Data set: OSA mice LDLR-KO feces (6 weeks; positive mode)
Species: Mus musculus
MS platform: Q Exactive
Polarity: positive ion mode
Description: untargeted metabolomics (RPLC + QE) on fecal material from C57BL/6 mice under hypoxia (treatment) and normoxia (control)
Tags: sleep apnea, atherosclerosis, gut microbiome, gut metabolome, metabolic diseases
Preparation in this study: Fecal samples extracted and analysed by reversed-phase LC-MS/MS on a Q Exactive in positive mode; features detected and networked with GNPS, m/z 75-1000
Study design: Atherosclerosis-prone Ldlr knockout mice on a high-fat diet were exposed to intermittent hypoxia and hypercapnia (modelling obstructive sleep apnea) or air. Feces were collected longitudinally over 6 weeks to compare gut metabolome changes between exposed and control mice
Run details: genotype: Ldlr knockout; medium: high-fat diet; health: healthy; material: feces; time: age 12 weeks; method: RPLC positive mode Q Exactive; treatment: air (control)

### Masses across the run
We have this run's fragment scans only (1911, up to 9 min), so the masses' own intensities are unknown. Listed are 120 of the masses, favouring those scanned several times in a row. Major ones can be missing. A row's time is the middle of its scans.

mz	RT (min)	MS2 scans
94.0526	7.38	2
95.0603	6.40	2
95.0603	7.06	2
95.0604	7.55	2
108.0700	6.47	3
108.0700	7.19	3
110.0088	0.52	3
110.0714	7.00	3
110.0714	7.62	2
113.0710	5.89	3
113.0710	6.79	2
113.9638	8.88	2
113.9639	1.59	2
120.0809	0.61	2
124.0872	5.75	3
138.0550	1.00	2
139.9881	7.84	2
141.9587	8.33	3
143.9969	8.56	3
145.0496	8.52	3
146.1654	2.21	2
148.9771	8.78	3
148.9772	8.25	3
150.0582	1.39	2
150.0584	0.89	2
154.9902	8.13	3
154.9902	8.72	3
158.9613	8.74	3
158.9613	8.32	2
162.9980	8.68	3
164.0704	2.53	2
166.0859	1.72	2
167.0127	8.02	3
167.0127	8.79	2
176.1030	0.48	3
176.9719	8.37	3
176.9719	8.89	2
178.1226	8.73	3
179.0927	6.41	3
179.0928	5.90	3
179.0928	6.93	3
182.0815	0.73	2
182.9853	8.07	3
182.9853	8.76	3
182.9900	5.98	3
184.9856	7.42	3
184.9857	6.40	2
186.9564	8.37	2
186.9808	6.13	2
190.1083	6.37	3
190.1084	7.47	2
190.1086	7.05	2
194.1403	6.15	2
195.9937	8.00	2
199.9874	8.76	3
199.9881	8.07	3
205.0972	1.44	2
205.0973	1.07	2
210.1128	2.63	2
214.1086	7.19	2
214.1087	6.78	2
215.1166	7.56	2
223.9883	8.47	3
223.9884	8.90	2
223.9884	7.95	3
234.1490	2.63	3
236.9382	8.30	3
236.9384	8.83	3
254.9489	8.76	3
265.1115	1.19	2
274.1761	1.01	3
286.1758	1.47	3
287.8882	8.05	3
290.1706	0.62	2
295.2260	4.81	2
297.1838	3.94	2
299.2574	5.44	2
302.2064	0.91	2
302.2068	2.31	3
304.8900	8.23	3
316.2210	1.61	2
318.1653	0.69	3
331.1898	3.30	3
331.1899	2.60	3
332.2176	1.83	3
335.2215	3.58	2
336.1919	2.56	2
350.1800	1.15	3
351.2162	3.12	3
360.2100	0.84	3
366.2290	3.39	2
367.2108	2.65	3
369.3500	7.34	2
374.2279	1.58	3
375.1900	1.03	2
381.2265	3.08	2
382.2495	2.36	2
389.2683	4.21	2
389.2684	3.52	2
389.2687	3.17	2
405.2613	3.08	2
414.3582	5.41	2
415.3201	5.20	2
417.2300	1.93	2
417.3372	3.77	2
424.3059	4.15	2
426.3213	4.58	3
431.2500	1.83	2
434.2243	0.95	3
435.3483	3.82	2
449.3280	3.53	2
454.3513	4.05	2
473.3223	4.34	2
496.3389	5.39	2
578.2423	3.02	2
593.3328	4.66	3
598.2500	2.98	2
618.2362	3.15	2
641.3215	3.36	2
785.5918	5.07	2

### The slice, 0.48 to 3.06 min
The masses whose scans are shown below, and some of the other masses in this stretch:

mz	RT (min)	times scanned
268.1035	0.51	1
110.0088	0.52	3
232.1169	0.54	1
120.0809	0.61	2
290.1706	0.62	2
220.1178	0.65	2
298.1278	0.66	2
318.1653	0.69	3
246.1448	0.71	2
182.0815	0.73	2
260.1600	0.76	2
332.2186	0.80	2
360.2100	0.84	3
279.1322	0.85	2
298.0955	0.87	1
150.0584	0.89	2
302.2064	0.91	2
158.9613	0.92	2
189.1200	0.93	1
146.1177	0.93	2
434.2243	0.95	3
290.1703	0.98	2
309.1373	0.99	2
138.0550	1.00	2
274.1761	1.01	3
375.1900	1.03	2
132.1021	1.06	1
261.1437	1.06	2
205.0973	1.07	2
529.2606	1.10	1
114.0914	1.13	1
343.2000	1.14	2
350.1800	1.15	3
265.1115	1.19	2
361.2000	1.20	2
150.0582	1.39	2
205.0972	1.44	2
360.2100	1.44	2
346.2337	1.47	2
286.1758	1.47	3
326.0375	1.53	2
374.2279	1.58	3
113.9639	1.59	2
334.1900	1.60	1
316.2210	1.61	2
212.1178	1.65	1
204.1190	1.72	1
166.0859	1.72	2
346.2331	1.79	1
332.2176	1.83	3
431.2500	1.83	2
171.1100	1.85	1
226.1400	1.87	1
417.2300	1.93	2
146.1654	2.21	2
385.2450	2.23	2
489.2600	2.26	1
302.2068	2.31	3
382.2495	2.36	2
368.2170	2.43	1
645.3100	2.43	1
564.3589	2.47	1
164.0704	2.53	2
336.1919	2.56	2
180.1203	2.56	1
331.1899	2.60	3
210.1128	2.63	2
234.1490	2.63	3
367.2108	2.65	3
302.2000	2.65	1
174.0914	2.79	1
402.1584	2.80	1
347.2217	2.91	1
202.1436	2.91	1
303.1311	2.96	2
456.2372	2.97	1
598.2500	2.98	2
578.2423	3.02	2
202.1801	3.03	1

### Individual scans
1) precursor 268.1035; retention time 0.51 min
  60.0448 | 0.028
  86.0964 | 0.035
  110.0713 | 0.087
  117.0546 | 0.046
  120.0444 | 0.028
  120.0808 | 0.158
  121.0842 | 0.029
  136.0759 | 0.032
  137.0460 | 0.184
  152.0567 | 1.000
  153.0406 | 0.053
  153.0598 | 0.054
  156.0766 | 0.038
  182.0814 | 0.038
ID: C10H14N5O4+; most likely C10H13N5O4 as [M+H]+. No structure assigned. Class: Purine nucleosides.
Fragment ions:
- m/z 153.0406 C5H5N4O2+
- m/z 152.0567 C5H6N5O+
- m/z 137.0460 C5H5N4O+
- m/z 120.0808 C8H10N+
- m/z 117.0546 C5H9O3+
- m/z 110.0713 C5H8N3+
Chance of each structure for C10H13N5O4 [M+H]+:
- 2'-Deoxyguanosine, N=c1nc(O)c2ncn(C3CC(O)C(CO)O3)c2[nH]1 0.35
- not listed 0.65

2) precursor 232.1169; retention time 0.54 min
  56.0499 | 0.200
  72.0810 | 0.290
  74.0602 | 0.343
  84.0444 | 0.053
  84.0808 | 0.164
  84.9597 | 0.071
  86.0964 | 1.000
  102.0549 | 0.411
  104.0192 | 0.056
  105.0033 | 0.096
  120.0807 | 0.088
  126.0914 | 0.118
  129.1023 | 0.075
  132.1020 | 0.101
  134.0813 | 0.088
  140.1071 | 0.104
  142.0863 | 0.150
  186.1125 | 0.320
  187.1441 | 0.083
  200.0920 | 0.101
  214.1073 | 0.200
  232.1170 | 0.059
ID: C10H18NO5+; most likely C10H17NO5 as [M+H]+. No structure assigned. Class: Carboxylic acids and derivatives.
Fragment ions:
- m/z 232.1170 C10H18NO5+ (precursor)
- m/z 214.1073 C10H16NO4+
- m/z 200.0920 C9H14NO4+
- m/z 186.1125 C9H16NO3+
- m/z 142.0863 C7H12NO2+
- m/z 140.1071 C8H14NO+
- m/z 134.0813 C5H12NO3+
- m/z 132.1020 C6H14NO2+
- m/z 126.0914 C7H12NO+
- m/z 120.0807 C8H10N+
- m/z 102.0549 C4H8NO2+
- m/z 86.0964 C5H12N+
- m/z 84.0808 C5H10N+
- m/z 84.0444 C4H6NO+
- m/z 74.0602 C3H8NO+
- m/z 72.0810 C4H10N+
- m/z 56.0499 C3H6N+
Chance of each structure for C10H17NO5 [M+H]+:
- CCC(C)C(=O)C(=O)NC(C(=O)O)C(C)O (in silico) 0.09
- CC(C)CC(=O)C(=O)NC(C(=O)O)C(C)O (in silico) 0.03
- not listed 0.88

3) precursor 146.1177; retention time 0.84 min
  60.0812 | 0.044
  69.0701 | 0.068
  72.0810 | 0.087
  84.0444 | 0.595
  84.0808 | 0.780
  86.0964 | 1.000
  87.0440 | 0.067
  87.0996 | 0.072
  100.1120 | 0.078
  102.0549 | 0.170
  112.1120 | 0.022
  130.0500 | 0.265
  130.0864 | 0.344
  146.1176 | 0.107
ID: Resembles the [M+H]+ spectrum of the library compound (CC(O)CNC(C)C(=O)O, m/z 148.0968); the precursor differs by +CH2 -O. That gives C7H15NO2 ([M+H]+). The formula is firmer than the structure.
Fragment ions:
- m/z 146.1176 C7H16NO2+ (precursor)
- m/z 130.0864 C6H12NO2+
- m/z 102.0549 C4H8NO2+
- m/z 100.1120 C6H14N+
- m/z 86.0964 C5H12N+
- m/z 84.0808 C5H10N+
- m/z 84.0444 C4H6NO+
- m/z 72.0810 C4H10N+

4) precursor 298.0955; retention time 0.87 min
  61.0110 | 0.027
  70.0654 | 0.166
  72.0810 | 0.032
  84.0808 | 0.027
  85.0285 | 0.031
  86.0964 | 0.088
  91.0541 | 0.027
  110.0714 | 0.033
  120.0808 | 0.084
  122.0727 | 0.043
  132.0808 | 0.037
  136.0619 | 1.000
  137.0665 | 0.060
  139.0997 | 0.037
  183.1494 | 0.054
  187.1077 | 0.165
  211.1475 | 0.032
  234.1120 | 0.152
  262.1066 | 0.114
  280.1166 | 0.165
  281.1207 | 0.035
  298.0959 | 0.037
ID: [M+H]+ of C11H15N5O3S, probably 5'-methylthioadenosine, CSCC1OC(n2cnc3c(N)ncnc32)C(O)C1O. Class: 5'-deoxyribonucleosides.
Fragment ions:
- m/z 298.0959 C11H16N5O3S+ (precursor)
- m/z 234.1120 C11H14N4O2+•
- m/z 136.0619 C5H6N5+ protonated adenine
- m/z 120.0808 C8H10N+
- m/z 86.0964 C5H12N+
- m/z 70.0654 C4H8N+
Chance of each structure for C11H15N5O3S [M+H]+:
- 5'-methylthioadenosine, CSCC1OC(n2cnc3c(N)ncnc32)C(O)C1O 0.80
- not listed 0.20

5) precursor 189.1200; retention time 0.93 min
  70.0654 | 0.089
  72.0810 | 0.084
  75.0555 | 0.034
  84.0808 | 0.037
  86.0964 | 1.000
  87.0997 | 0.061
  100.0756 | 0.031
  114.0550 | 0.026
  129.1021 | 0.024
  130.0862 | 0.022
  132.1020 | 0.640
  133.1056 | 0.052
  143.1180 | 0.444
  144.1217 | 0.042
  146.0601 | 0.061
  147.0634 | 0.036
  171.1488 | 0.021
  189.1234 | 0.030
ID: No confident formula. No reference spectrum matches.

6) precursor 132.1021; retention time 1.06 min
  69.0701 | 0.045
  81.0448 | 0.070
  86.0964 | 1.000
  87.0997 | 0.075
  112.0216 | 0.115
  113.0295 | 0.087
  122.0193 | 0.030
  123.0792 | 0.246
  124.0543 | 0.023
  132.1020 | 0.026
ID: [M+H]+ of C6H13NO2; a weak lead is Leucine, CC(C)CC(N)C(=O)O or something close to it. Class: Carboxylic acids and derivatives.
Fragment ions:
- m/z 132.1020 C6H14NO2+ (precursor)
- m/z 86.0964 C5H12N+
- m/z 69.0701 C5H9+

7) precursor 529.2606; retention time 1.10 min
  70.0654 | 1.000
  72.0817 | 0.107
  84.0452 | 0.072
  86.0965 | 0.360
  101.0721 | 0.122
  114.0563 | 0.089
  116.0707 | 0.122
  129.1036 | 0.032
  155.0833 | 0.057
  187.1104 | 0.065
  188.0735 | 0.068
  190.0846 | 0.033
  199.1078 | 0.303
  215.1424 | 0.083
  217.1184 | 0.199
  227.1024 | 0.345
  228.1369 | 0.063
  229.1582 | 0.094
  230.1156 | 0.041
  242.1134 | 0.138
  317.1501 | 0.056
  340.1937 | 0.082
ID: C22H37N6O9+; most likely C22H36N6O9 as [M+H]+. No structure assigned. Class: Polypeptides.
Fragment ions:
- m/z 317.1501 C17H21N2O4+
- m/z 242.1134 C10H16N3O4+
- m/z 229.1582 C16H21O+
- m/z 227.1024 C10H15N2O4+
- m/z 215.1424 C15H19O+
- m/z 199.1078 C9H15N2O3+
- m/z 116.0707 C5H10NO2+
- m/z 86.0965 C5H12N+
- m/z 84.0452 C4H6NO+
- m/z 72.0817 C4H10N+
- m/z 70.0654 C4H8N+

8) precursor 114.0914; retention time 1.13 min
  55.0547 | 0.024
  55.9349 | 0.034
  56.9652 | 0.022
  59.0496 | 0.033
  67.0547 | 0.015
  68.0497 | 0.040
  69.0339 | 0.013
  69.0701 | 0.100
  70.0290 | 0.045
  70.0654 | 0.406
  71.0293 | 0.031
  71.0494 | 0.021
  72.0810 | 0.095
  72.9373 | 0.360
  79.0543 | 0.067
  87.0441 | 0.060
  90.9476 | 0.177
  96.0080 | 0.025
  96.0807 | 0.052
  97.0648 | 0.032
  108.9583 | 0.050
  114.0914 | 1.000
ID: The ion is C6H12NO+.
Fragment ions:
- m/z 114.0914 C6H12NO+ (precursor)
- m/z 97.0648 C6H9O+
- m/z 96.0807 C6H10N+
- m/z 79.0543 C6H7+
- m/z 72.0810 C4H10N+
- m/z 71.0494 C4H7O+
- m/z 70.0654 C4H8N+
- m/z 70.0290 C3H4NO+
- m/z 69.0701 C5H9+
- m/z 68.0497 C4H6N+
- m/z 59.0496 C3H7O+
- m/z 55.0547 C4H7+
Chance of each structure for C6H13NO2 [M+H-H2O]+:
- Aminocaproic acid, NCCCCCC(=O)O 0.13
- 5-amino-3-methylpentanoic acid, CC(CCN)CC(=O)O 0.04
- not listed 0.83

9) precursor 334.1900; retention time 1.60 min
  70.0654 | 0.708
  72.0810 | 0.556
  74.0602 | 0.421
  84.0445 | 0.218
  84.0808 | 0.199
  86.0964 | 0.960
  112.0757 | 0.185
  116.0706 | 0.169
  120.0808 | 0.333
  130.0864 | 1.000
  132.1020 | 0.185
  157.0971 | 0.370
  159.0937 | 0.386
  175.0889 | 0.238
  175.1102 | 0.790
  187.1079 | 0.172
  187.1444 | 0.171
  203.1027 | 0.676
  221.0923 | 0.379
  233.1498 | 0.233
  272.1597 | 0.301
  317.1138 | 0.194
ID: By mass alone: 120.0808 C8H10N+, 116.0706 C5H10NO2+, 86.0964 C5H12N+, 84.0808 C5H10N+, 84.0445 C4H6NO+, 74.0602 C3H8NO+, 72.0810 C4H10N+, 70.0654 C4H8N+. Often a marker: 120.0808 (phenylalanine immonium), 86.0964 (leucine or isoleucine immonium), 84.0808 (lysine or pipecolate immonium); isomers are possible. No confident formula. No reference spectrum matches.

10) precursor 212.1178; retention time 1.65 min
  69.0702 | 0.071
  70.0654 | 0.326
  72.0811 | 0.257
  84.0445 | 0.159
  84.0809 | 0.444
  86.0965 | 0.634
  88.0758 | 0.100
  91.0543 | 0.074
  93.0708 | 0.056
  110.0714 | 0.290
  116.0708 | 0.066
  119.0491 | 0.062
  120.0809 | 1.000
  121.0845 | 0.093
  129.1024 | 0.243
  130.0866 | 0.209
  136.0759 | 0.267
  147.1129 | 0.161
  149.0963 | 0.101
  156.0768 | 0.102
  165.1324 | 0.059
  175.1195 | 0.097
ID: By mass alone: 120.0809 C8H10N+, 93.0708 C7H9+, 91.0543 C7H7+, 88.0758 C4H10NO+, 86.0965 C5H12N+, 84.0809 C5H10N+, 72.0811 C4H10N+, 70.0654 C4H8N+, 69.0702 C5H9+. Often a marker: 120.0809 (phenylalanine immonium), 86.0965 (leucine or isoleucine immonium), 84.0809 (lysine or pipecolate immonium); isomers are possible. Tentative formulas, best first: C13H14N3+, score 0.48. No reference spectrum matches.

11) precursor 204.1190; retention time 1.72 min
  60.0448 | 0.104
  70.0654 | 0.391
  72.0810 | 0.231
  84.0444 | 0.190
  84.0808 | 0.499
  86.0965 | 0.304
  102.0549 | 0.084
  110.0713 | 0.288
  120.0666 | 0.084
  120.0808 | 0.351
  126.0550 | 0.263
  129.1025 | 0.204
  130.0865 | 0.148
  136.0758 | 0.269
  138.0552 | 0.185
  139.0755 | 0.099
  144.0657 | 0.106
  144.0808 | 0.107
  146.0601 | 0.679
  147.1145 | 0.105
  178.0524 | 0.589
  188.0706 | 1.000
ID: No confident formula. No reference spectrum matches.

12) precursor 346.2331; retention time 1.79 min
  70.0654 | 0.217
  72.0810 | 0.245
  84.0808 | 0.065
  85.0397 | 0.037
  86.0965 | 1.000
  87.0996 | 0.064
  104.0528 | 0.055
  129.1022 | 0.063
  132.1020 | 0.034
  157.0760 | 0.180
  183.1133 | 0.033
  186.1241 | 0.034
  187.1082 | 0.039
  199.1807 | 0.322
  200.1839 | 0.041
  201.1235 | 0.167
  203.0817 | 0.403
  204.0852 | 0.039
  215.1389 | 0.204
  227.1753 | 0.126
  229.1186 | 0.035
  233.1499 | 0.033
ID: C16H32N3O5+; most likely C16H31N3O5 as [M+H]+. No structure assigned. Class: Polypeptides.
Fragment ions:
- m/z 227.1753 C12H23N2O2+
- m/z 215.1389 C10H19N2O3+
- m/z 201.1235 C9H17N2O3+
- m/z 199.1807 C11H23N2O+
- m/z 157.0760 C10H9N2+
- m/z 129.1022 C6H13N2O+
- m/z 86.0965 C5H12N+
- m/z 84.0808 C5H10N+
- m/z 72.0810 C4H10N+
- m/z 70.0654 C4H8N+

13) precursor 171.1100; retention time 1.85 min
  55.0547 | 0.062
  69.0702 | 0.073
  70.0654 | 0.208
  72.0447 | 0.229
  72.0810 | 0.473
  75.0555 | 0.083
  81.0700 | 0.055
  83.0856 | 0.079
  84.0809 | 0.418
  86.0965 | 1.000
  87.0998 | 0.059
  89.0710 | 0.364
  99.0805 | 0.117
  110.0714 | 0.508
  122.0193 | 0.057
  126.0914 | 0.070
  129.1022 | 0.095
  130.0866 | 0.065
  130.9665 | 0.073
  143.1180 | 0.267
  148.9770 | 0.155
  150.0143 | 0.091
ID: C8H15N2O2+; most likely C8H14N2O2 as [M+H]+. No structure assigned.
Fragment ions:
- m/z 143.1180 C7H15N2O+
- m/z 130.0866 C6H12NO2+
- m/z 129.1022 C6H13N2O+
- m/z 126.0914 C7H12NO+
- m/z 99.0805 C6H11O+
- m/z 89.0710 C3H9N2O+
- m/z 86.0965 C5H12N+
- m/z 84.0809 C5H10N+
- m/z 83.0856 C6H11+
- m/z 81.0700 C6H9+
- m/z 75.0555 C2H7N2O+
- m/z 72.0810 C4H10N+
- m/z 72.0447 C3H6NO+
- m/z 70.0654 C4H8N+
- m/z 69.0702 C5H9+
- m/z 55.0547 C4H7+

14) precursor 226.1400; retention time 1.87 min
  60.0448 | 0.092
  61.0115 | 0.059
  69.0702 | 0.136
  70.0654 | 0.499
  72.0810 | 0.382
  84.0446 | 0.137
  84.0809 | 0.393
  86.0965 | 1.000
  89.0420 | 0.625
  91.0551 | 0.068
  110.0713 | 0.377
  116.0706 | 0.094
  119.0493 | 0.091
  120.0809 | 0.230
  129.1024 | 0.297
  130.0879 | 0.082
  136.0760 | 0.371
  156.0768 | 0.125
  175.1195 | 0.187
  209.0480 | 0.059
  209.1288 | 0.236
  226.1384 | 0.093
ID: By mass alone: 116.0706 C5H10NO2+, 91.0551 C7H7+, 86.0965 C5H12N+, 84.0809 C5H10N+, 72.0810 C4H10N+, 70.0654 C4H8N+, 69.0702 C5H9+, 60.0448 C2H6NO+. Often a marker: 86.0965 (leucine or isoleucine immonium), 84.0809 (lysine or pipecolate immonium), 70.0654 (proline immonium); isomers are possible. No confident formula. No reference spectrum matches.

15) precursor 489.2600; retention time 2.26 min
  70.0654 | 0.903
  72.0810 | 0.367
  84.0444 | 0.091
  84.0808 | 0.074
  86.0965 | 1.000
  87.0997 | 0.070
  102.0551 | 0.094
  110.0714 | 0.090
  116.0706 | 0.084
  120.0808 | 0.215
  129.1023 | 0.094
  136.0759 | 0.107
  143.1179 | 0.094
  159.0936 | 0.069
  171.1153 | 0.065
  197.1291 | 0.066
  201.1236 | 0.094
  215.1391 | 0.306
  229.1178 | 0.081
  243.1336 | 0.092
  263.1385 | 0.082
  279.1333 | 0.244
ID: By mass alone: 120.0808 C8H10N+, 116.0706 C5H10NO2+, 102.0551 C4H8NO2+, 86.0965 C5H12N+, 84.0808 C5H10N+, 84.0444 C4H6NO+, 72.0810 C4H10N+, 70.0654 C4H8N+. Often a marker: 120.0808 (phenylalanine immonium), 86.0965 (leucine or isoleucine immonium), 70.0654 (proline immonium); isomers are possible. Tentative formulas, best first: C26H37N2O7+, score 0.19. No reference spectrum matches.

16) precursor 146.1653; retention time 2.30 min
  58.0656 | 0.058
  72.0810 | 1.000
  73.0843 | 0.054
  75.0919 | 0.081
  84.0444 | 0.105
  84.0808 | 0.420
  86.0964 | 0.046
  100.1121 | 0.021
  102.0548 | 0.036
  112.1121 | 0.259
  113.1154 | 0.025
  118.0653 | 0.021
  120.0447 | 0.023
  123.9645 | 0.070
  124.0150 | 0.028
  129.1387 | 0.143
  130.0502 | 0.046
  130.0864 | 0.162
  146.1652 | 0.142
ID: [M+H]+ of C7H19N3, probably spermidine, NCCCCNCCCN. Class: Organonitrogen compounds.
Fragment ions:
- m/z 146.1652 C7H20N3+ (precursor)
- m/z 129.1387 C7H17N2+
- m/z 86.0964 C5H12N+
- m/z 75.0919 C3H11N2+
- m/z 72.0810 C4H10N+ from *CCCCN
- m/z 58.0656 C3H8N+
Chance of each structure for C7H19N3 [M+H]+:
- spermidine, NCCCCNCCCN 0.88
- not listed 0.12

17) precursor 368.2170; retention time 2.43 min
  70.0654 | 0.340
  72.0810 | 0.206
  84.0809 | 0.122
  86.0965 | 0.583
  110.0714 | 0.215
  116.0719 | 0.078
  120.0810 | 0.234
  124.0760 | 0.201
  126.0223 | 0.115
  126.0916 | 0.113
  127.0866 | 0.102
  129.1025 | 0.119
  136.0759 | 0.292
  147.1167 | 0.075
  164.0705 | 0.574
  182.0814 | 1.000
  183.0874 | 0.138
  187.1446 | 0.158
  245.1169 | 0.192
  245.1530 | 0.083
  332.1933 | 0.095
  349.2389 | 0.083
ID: By mass alone: 147.1167 C11H15+, 129.1025 C6H13N2O+, 126.0916 C7H12NO+, 120.0810 C8H10N+, 86.0965 C5H12N+, 84.0809 C5H10N+, 72.0810 C4H10N+, 70.0654 C4H8N+. Often a marker: 120.0810 (phenylalanine immonium), 86.0965 (leucine or isoleucine immonium), 70.0654 (proline immonium); isomers are possible. Tentative formulas, best first: C18H30N3O5+, score 0.28. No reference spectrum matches.

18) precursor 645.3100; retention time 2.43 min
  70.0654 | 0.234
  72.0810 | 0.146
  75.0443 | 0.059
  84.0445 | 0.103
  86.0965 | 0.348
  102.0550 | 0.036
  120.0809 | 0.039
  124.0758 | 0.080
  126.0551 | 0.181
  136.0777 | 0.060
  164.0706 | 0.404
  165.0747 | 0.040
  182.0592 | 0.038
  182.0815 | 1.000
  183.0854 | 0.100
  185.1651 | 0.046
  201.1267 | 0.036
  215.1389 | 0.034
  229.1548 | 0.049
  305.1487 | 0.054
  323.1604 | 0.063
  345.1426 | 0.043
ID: Tentative composition C32H45N4O10+. Another ion of the same compound would help confirm this.
Fragment ions:
- m/z 323.1604 C16H23N2O5+
- m/z 305.1487 C16H21N2O4+
- m/z 229.1548 C11H21N2O3+
- m/z 185.1651 C10H21N2O+
- m/z 182.0815 C9H12NO3+
- m/z 164.0706 C9H10NO2+
- m/z 126.0551 C6H8NO2+
- m/z 124.0758 C7H10NO+
- m/z 86.0965 C5H12N+
- m/z 84.0445 C4H6NO+
- m/z 75.0443 C3H7O2+
- m/z 72.0810 C4H10N+
- m/z 70.0654 C4H8N+

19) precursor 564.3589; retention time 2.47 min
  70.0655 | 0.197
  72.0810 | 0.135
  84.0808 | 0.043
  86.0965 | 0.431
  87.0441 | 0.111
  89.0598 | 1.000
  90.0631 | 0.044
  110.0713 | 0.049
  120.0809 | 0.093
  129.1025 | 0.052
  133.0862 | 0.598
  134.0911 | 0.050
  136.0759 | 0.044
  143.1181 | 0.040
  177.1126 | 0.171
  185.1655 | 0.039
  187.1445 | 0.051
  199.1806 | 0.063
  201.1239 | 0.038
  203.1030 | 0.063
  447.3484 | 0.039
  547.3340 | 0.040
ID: The ion is C24H54NO13+. Class: Organooxygen compounds.
Fragment ions:
- m/z 547.3340 C24H51O13+
- m/z 177.1126 C8H17O4+
- m/z 133.0862 C6H13O3+
- m/z 89.0598 C4H9O2+
- m/z 87.0441 C4H7O2+

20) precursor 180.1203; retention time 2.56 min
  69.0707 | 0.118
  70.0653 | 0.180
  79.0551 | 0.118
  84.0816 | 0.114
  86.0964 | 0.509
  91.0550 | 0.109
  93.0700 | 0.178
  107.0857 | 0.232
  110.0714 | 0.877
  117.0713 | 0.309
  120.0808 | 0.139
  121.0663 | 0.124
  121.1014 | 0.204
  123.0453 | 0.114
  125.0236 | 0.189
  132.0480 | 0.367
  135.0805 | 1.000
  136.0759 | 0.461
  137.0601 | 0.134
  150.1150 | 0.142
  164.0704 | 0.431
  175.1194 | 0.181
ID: No confident formula. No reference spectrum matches.

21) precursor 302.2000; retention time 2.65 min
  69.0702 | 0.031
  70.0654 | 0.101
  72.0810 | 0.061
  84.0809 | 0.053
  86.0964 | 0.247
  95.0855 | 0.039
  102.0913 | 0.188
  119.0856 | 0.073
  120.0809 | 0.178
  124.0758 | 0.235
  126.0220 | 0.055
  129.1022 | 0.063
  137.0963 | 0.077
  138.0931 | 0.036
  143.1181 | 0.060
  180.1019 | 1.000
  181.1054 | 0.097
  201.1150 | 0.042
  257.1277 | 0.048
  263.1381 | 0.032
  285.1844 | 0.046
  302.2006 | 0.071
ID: By mass alone: 86.0964 C5H12N+, 84.0809 C5H10N+, 72.0810 C4H10N+, 70.0654 C4H8N+. Often a marker: 86.0964 (leucine or isoleucine immonium); isomers are possible. No confident formula. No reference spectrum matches.

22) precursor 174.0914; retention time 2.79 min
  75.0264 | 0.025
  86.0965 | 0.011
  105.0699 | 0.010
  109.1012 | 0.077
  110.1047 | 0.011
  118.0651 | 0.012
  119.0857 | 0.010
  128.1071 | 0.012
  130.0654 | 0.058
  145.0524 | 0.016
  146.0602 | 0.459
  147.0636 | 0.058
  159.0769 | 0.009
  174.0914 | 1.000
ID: The ion is C11H12NO+.
Fragment ions:
- m/z 174.0914 C11H12NO+ (precursor)
- m/z 146.0602 C9H8NO+
- m/z 130.0654 C9H8N+

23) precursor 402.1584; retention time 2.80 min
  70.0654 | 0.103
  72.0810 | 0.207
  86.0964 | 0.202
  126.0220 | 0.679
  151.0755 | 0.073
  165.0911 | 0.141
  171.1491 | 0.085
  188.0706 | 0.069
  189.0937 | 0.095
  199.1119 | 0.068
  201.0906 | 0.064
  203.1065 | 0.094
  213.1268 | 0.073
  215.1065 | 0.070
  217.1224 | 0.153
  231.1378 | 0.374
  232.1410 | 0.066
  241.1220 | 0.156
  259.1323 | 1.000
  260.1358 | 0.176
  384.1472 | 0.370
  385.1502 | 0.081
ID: C18H28NO7S+; most likely C18H27NO7S as [M+H]+. No structure assigned.
Fragment ions:
- m/z 384.1472 C18H26NO6S+
- m/z 259.1323 C16H19O3+
- m/z 241.1220 C16H17O2+
- m/z 231.1378 C15H19O2+
- m/z 217.1224 C14H17O2+
- m/z 215.1065 C14H15O2+
- m/z 213.1268 C15H17O+
- m/z 203.1065 C13H15O2+
- m/z 201.0906 C13H13O2+
- m/z 199.1119 C14H15O+
- m/z 189.0937 C9H17O2S+
- m/z 188.0706 C11H10NO2+
- m/z 165.0911 C10H13O2+
- m/z 151.0755 C9H11O2+
- m/z 126.0220 C2H8NO3S+
- m/z 86.0964 C5H12N+
- m/z 72.0810 C4H10N+
- m/z 70.0654 C4H8N+
Chance of each structure for C18H27NO7S [M+H]+:
- CC1=C(C)C(=O)C(CCC(C)(O)CCC(=O)NCCS(=O)(=O)O)=C(C)C1=O (in silico) 0.11
- not listed 0.89

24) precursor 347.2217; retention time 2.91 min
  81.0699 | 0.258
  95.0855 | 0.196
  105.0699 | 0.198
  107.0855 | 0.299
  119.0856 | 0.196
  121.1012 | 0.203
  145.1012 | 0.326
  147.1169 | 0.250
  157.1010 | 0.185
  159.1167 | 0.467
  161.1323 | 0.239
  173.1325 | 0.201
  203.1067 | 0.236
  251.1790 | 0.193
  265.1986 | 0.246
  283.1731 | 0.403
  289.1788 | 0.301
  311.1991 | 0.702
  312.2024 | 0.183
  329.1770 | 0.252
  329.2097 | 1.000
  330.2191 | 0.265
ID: C21H31O4+; most likely C21H30O4 as [M+H]+. No structure assigned.
Fragment ions:
- m/z 330.2191 C21H30O3+•
- m/z 329.2097 C21H29O3+
- m/z 311.1991 C21H27O2+
- m/z 289.1788 C18H25O3+
- m/z 251.1790 C19H23+
- m/z 203.1067 C13H15O2+
- m/z 173.1325 C13H17+
- m/z 161.1323 C12H17+
- m/z 159.1167 C12H15+
- m/z 157.1010 C12H13+
- m/z 147.1169 C11H15+
- m/z 145.1012 C11H13+
- m/z 121.1012 C9H13+
- m/z 119.0856 C9H11+
- m/z 107.0855 C8H11+
- m/z 105.0699 C8H9+
- m/z 95.0855 C7H11+
- m/z 81.0699 C6H9+

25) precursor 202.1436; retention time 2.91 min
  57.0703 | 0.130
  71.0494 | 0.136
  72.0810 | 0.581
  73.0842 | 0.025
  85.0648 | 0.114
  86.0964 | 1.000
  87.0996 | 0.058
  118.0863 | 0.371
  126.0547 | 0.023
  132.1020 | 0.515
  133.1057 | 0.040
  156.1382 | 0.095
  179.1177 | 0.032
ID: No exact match. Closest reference: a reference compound, CCCC(NC(=O)CC)C(=O)O ([M+H]+ 174.1125), shifted by +28.0313 (+C2H4). Ion C10H20NO3+, neutral C10H19NO3. The link is tentative.
Fragment ions:
- m/z 156.1382 C9H18NO+
- m/z 132.1020 C6H14NO2+
- m/z 118.0863 C5H12NO2+
- m/z 86.0964 C5H12N+
- m/z 85.0648 C5H9O+
- m/z 72.0810 C4H10N+
- m/z 71.0494 C4H7O+
- m/z 57.0703 C4H9+

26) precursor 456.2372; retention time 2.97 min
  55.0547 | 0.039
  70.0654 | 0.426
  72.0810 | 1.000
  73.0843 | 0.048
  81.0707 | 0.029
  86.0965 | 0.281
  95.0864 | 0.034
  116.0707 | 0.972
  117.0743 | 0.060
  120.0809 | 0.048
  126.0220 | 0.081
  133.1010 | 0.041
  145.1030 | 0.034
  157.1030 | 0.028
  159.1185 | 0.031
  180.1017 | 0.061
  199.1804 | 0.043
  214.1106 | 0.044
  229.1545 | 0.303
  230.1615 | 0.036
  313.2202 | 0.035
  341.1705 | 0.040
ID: By mass alone: 116.0707 C5H10NO2+, 86.0965 C5H12N+, 72.0810 C4H10N+, 70.0654 C4H8N+. Often a marker: 86.0965 (leucine or isoleucine immonium), 70.0654 (proline immonium); isomers are possible. No confident formula. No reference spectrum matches.

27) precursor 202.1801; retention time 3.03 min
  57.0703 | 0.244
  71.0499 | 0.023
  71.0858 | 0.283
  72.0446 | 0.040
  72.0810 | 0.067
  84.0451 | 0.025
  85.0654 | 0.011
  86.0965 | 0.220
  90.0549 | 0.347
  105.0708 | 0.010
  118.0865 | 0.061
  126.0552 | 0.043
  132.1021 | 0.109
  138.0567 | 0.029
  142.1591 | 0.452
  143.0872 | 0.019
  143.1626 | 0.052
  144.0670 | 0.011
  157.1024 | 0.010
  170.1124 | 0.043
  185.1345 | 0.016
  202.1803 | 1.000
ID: C11H24NO2+; most likely C11H23NO2 as [M+H]+. No structure assigned. Class: Carboxylic acids and derivatives.
Fragment ions:
- m/z 202.1803 C11H24NO2+ (precursor)
- m/z 142.1591 C9H20N+
- m/z 132.1021 C6H14NO2+
- m/z 118.0865 C5H12NO2+
- m/z 90.0549 C3H8NO2+
- m/z 86.0965 C5H12N+
- m/z 84.0451 C4H6NO+
- m/z 72.0810 C4H10N+
- m/z 72.0446 C3H6NO+
- m/z 71.0858 C5H11+
- m/z 71.0499 C4H7O+
- m/z 57.0703 C4H9+

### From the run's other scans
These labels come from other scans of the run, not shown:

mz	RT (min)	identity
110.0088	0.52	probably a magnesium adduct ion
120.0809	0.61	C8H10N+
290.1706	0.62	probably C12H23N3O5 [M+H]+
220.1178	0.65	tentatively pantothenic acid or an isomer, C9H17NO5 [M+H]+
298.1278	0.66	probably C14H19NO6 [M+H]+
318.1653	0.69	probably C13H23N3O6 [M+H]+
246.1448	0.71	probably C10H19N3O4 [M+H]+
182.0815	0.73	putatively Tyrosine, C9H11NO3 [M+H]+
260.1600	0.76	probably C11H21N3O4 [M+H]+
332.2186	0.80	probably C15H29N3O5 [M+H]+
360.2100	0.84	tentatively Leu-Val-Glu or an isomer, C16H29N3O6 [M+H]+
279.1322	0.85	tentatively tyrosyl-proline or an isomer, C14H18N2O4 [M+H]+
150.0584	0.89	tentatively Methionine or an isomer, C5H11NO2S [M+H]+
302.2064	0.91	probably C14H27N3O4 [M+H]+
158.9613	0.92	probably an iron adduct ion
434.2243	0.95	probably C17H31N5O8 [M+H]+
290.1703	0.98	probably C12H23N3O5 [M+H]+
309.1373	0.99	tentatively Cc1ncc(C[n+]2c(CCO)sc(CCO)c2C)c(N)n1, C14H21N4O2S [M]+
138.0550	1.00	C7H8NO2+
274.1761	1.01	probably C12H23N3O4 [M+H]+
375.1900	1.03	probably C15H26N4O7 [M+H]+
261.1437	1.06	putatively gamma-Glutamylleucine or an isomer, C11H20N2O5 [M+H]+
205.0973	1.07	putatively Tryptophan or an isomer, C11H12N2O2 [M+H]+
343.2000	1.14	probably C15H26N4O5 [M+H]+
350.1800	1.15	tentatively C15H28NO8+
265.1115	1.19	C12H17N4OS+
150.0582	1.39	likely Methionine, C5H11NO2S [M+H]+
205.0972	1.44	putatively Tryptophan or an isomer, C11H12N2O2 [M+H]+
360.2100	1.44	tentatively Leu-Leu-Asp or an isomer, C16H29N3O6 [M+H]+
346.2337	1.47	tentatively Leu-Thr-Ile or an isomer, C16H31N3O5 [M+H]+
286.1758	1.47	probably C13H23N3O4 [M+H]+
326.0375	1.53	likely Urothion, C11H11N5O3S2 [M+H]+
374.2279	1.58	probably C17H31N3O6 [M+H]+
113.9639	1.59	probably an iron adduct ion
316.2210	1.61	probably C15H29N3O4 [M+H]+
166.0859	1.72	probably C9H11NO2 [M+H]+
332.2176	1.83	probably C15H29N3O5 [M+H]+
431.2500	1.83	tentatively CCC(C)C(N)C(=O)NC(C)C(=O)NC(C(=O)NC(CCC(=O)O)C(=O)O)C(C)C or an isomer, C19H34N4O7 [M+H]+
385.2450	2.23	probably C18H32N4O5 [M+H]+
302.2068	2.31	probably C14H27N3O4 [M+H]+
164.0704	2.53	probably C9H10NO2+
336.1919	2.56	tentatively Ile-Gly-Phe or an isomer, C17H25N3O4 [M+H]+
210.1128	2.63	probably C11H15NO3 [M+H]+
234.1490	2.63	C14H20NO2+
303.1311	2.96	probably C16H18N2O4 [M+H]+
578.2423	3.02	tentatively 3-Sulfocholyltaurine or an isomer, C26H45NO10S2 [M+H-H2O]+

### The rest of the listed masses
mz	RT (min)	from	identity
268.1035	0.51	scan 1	probably C10H13N5O4 [M+H]+
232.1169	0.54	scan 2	probably C10H17NO5 [M+H]+
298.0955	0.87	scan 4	likely 5'-methylthioadenosine, C11H15N5O3S [M+H]+
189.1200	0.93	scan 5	unknown
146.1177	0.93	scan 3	probably C7H15NO2 [M+H]+
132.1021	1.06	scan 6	tentatively Leucine or an isomer, C6H13NO2 [M+H]+
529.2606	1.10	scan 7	probably C22H36N6O9 [M+H]+
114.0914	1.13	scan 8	C6H12NO+
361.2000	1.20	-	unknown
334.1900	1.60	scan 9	unknown
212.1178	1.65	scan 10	unknown
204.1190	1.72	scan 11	unknown
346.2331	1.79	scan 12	probably C16H31N3O5 [M+H]+
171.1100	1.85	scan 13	probably C8H14N2O2 [M+H]+
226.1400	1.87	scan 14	unknown
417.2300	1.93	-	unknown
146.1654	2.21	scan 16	likely spermidine, C7H19N3 [M+H]+
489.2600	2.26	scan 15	unknown
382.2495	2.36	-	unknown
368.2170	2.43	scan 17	unknown
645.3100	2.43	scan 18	tentatively C32H45N4O10+
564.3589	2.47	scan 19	C24H54NO13+
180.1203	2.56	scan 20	unknown
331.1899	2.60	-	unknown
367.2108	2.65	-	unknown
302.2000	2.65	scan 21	unknown
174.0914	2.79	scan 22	C11H12NO+
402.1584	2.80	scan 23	probably C18H27NO7S [M+H]+
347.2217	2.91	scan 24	probably C21H30O4 [M+H]+
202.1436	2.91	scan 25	probably C10H19NO3 [M+H]+
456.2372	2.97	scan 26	unknown
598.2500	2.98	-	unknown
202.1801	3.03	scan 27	probably C11H23NO2 [M+H]+